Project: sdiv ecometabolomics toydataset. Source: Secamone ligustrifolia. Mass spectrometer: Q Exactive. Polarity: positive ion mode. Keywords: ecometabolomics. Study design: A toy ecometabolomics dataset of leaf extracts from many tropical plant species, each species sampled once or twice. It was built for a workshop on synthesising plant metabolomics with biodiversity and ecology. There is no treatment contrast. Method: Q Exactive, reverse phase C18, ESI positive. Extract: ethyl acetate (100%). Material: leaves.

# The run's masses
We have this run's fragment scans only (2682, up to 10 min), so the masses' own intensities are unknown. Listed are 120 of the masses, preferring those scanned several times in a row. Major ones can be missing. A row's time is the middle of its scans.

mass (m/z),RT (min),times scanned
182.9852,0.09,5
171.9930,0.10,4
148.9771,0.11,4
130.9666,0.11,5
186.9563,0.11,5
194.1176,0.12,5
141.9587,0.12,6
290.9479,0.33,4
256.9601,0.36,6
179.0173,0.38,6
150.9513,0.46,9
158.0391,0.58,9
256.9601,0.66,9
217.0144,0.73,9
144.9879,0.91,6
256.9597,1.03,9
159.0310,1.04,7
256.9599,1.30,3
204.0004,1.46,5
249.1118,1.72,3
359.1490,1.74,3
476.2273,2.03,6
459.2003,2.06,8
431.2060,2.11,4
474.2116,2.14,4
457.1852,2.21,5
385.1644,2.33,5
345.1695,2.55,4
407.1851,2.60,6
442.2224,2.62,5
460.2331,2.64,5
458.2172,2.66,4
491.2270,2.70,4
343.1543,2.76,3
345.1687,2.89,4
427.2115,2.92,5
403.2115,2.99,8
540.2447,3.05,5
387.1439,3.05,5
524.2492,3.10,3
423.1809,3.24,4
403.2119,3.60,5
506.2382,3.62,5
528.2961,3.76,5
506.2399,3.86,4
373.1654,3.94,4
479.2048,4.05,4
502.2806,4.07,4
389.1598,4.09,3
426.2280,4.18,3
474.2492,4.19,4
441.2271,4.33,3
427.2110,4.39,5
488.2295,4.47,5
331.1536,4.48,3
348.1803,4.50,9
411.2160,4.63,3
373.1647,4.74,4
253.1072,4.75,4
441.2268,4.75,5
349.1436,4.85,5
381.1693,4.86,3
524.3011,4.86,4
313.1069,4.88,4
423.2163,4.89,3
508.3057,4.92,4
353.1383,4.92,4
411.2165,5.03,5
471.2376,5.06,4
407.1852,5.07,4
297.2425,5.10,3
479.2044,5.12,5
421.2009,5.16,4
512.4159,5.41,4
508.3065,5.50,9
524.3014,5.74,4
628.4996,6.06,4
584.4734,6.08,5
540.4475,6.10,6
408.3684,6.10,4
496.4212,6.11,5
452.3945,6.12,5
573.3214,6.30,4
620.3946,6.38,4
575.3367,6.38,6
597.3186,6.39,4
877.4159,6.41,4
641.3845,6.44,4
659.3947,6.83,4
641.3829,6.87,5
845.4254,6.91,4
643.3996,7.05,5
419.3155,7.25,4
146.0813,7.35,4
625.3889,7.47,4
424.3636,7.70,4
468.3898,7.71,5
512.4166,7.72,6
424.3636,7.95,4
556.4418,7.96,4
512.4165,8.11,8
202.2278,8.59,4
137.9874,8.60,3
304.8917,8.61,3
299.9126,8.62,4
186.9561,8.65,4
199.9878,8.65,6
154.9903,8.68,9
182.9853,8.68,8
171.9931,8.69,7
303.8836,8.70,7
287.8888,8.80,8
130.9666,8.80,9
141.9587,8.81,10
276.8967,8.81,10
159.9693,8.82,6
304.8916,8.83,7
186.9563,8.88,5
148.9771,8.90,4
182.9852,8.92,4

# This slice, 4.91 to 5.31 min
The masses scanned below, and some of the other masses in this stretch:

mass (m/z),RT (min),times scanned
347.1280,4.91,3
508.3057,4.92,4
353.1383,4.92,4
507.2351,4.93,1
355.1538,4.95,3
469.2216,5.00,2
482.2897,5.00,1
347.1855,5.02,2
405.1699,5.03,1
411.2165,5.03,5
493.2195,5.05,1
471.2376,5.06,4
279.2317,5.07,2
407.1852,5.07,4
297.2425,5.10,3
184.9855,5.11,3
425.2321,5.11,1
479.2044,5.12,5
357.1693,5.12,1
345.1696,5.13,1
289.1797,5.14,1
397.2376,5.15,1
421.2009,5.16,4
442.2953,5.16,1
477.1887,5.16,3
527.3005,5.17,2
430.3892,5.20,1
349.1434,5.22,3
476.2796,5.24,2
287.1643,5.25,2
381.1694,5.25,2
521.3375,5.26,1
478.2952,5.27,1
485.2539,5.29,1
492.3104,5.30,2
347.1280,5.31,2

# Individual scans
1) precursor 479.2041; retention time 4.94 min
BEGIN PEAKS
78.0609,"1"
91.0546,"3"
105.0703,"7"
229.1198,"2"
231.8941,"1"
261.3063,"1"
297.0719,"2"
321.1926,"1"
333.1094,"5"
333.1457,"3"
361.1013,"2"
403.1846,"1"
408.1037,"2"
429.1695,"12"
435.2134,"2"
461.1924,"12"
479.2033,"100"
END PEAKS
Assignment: Best ion formula, uncertain: C26H32NaO7+. Another ion of the same compound would help confirm this.

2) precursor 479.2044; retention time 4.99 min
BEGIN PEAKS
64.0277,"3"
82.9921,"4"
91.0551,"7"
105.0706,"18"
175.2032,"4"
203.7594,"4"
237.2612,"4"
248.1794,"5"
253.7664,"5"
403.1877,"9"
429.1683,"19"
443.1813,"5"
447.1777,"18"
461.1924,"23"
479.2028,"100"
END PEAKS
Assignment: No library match. Formula: undetermined. Fragments with one fitting formula: 105.0706 C8H9+, 91.0551 C7H7+. Commonly read as 91.0551 (benzyl or tropylium), though other structures fit.

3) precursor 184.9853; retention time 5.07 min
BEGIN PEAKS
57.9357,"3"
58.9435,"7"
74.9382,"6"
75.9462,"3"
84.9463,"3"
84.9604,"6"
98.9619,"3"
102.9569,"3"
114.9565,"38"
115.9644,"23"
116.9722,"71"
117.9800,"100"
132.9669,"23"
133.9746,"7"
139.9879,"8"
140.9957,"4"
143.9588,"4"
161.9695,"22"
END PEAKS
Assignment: Reads as inorganic or metal-containing ion. (p = 0.80)

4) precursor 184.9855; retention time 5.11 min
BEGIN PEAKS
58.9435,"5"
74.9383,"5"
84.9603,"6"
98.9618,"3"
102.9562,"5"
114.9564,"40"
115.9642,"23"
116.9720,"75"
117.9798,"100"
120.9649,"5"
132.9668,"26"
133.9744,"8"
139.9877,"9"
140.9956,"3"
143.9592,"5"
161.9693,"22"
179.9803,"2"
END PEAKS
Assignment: Reads as inorganic or metal-containing ion. (p = 0.80)

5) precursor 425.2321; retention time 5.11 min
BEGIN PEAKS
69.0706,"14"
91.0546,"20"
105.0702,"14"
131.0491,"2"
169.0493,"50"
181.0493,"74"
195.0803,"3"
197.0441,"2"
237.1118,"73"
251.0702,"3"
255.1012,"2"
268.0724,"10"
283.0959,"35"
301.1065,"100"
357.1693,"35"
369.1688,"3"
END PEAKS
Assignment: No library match. Formula: undetermined. Fragments with one fitting formula: 105.0702 C8H9+, 91.0546 C7H7+, 69.0706 C5H9+. Commonly read as 91.0546 (benzyl or tropylium), though other structures fit.

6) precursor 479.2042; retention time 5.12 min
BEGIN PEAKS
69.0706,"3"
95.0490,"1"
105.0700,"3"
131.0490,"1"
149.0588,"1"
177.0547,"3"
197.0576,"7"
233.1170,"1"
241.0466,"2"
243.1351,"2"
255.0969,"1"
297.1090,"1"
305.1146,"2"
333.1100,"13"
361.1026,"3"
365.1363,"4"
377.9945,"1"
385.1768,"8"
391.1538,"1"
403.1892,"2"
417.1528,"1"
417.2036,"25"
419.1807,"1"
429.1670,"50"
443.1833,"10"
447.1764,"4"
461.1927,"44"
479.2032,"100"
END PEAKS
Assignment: Best ion formula, uncertain: C26H32NaO7+. Another ion of the same compound would help confirm this.

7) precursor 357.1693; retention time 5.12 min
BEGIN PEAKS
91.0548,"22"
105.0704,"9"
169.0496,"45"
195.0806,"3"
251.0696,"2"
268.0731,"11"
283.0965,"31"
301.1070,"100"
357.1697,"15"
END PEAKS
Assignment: Ion C21H25O5+, likely [M+H]+ of C21H24O5; structure open. (p = 0.92).
Peak assignments: 357.1697 C21H25O5+ (precursor) | 283.0965 C17H15O4+ loss of C4H10O | 268.0731 C16H12O4+• | 169.0496 C8H9O4+ | 105.0704 C8H9+ | 91.0548 C7H7+

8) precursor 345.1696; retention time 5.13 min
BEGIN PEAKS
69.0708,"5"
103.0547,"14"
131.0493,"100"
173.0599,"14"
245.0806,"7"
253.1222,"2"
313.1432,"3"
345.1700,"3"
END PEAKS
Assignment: The ion is C20H25O5+. (p = 0.99).
Peak assignments: 345.1700 C20H25O5+ (precursor) | 173.0599 C11H9O2+ | 131.0493 C9H7O+ | 103.0547 C8H7+ | 69.0708 C5H9+

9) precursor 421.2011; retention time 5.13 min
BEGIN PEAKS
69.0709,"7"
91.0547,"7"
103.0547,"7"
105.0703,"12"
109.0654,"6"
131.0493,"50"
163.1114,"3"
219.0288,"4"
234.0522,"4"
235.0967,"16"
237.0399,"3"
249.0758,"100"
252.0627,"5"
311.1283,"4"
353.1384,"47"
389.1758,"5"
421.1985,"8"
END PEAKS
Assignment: The ion is C26H29O5+. (p = 0.96).
Peak assignments: 421.1985 C26H29O5+ (precursor) | 389.1758 C25H25O4+ loss of CH4O | 353.1384 C21H21O5+ loss of C5H8 | 311.1283 C19H19O4+ | 249.0758 C13H13O5+ | 235.0967 C13H15O4+ | 131.0493 C9H7O+ | 109.0654 C7H9O+ | 105.0703 C8H9+ | 103.0547 C8H7+ | 91.0547 C7H7+ | 69.0709 C5H9+

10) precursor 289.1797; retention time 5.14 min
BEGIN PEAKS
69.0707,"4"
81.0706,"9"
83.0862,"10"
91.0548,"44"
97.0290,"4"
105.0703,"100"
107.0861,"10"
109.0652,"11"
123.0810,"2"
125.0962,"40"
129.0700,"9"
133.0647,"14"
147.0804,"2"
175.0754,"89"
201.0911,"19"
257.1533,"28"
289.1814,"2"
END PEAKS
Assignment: Ion C18H25O3+, likely [M+H]+ of C18H24O3; structure open. (p = 0.96).
Peak assignments: 289.1814 C18H25O3+ (precursor) | 201.0911 C13H13O2+ loss of C5H12O | 175.0754 C11H11O2+ | 133.0647 C9H9O+ | 129.0700 C10H9+ | 125.0962 C8H13O+ | 109.0652 C7H9O+ | 107.0861 C8H11+ | 105.0703 C8H9+ | 97.0290 C5H5O2+ | 91.0548 C7H7+ | 83.0862 C6H11+ | 81.0706 C6H9+ | 69.0707 C5H9+

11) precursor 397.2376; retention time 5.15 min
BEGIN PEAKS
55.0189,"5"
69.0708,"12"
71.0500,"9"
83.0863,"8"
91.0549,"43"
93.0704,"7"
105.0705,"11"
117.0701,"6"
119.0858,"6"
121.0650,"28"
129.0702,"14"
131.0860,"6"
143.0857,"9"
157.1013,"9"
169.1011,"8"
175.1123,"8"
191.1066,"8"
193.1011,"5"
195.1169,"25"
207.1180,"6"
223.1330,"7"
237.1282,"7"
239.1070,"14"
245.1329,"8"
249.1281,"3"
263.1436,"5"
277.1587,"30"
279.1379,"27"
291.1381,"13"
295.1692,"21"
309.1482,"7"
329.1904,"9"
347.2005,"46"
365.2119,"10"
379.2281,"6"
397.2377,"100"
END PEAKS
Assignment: The ion is C25H33O4+. (p = 0.95).
Candidates for C25H34O5 [M+H-H2O]+, with the chance of each: COC(=O)CCCC=CCC1C(=O)C(C)(C)C(O)C1C=CC(O)Cc1ccccc1 (0.19) | COC(=O)CCCCCCC1C(=O)CC(O)C1C#CC(C)(O)CCc1ccccc1 (0.15) | something else (0.66)
Peak assignments: 397.2377 C25H33O4+ (precursor) | 379.2281 C25H31O3+ loss of H2O | 365.2119 C24H29O3+ loss of CH4O | 347.2005 C24H27O2+ | 329.1904 C24H25O+ | 295.1692 C20H23O2+ | 277.1587 C20H21O+ | 263.1436 C19H19O+ | 249.1281 C18H17O+ | 239.1070 C16H15O2+ | 237.1282 C17H17O+ | 223.1330 C13H19O3+ | 207.1180 C16H15+ | 195.1169 C15H15+ | 193.1011 C15H13+ | 191.1066 C12H15O2+ | 175.1123 C12H15O+ | 169.1011 C13H13+ | 157.1013 C12H13+ | 143.0857 C11H11+ | 131.0860 C10H11+ | 129.0702 C10H9+ | 121.0650 C8H9O+ | 119.0858 C9H11+ | 117.0701 C9H9+ | 105.0705 C8H9+ | 93.0704 C7H9+ | 91.0549 C7H7+ | 83.0863 C6H11+ | 71.0500 C4H7O+ | 69.0708 C5H9+ | 55.0189 C3H3O+

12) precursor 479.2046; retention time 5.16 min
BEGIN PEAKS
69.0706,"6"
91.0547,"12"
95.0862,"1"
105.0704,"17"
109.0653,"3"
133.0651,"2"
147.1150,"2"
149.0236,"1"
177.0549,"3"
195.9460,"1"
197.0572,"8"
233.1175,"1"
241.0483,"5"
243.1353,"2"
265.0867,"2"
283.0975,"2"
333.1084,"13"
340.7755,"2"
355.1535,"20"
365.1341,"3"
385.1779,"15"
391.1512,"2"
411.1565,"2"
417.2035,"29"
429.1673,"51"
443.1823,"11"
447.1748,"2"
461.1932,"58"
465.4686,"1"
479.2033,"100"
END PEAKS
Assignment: Best ion formula, uncertain: C26H32NaO7+. Another ion of the same compound would help confirm this. (p = 0.83).
Peak assignments: 479.2033 C26H32NaO7+ (precursor) | 385.1779 C24H26NaO3+ loss of C2H6O4 | 355.1535 C19H24NaO5+ | 241.0483 C12H10NaO4+ | 197.0572 C11H10NaO2+ | 177.0549 C10H9O3+ | 109.0653 C7H9O+ | 105.0704 C8H9+ | 91.0547 C7H7+ | 69.0706 C5H9+

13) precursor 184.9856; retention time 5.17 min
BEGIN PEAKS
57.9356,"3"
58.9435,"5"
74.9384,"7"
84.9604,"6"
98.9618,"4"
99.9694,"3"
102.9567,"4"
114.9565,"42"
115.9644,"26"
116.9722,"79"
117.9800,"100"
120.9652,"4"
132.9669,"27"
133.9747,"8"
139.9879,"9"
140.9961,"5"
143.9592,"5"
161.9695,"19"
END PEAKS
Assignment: Reads as inorganic or metal-containing ion. (p = 0.80)

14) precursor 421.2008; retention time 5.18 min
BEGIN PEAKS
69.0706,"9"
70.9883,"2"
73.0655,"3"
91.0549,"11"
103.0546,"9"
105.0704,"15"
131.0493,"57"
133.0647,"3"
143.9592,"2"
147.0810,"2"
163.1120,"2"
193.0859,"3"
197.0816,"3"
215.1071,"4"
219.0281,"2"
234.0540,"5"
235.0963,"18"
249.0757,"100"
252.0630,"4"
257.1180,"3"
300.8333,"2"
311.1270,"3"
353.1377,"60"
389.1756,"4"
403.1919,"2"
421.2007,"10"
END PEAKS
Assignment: Ion C26H29O5+, likely [M+H]+ of C26H28O5; structure open.

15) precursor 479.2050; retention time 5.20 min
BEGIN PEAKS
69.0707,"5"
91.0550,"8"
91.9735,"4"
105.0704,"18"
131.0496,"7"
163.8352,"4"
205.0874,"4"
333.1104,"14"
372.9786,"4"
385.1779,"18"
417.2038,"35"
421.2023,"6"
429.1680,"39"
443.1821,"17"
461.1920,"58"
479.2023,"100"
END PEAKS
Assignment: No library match. Formula: undetermined. Fragments with one fitting formula: 105.0704 C8H9+, 91.0550 C7H7+, 69.0707 C5H9+.

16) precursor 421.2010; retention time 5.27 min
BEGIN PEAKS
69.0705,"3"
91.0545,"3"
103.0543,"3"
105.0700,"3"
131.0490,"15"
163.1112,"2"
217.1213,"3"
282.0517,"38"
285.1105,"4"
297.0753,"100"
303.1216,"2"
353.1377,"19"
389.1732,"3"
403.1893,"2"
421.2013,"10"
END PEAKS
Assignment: The ion is C26H29O5+. This scan alone may not settle the call.

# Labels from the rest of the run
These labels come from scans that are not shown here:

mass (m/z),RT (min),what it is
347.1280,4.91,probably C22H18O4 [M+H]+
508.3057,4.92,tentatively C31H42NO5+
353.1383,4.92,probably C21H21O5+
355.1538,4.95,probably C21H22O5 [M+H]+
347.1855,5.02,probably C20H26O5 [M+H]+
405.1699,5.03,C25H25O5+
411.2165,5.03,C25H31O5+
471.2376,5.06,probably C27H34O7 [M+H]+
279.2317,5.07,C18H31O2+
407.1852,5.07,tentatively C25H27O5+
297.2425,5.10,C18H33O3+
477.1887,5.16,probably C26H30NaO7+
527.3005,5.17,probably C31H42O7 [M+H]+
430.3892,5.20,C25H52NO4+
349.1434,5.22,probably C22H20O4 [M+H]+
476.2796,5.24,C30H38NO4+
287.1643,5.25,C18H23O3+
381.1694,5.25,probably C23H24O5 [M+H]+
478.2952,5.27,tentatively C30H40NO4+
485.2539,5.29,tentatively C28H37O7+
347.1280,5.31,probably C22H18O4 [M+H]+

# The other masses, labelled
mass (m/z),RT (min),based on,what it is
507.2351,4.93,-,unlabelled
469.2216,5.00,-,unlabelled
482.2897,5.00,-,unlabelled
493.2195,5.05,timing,probably [M+Na]+ of the molecule that gives 471.2376 (C27H34O7)
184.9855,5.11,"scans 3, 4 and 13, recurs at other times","probably an inorganic or metal-containing ion (perhaps background, or a peak's tail)"
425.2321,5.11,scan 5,unlabelled
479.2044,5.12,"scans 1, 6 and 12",tentatively C26H32NaO7+
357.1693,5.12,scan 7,probably C21H24O5 [M+H]+
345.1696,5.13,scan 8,C20H25O5+
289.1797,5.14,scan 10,probably C18H24O3 [M+H]+
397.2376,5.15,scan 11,C25H33O4+
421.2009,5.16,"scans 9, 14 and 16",probably C26H28O5 [M+H]+
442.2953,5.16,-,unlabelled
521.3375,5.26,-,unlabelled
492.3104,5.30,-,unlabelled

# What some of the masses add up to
- At 5.06 min, 2 masses probably come from one molecule, C27H34O7: 471.2376 [M+H]+ and 493.2195 [M+Na]+.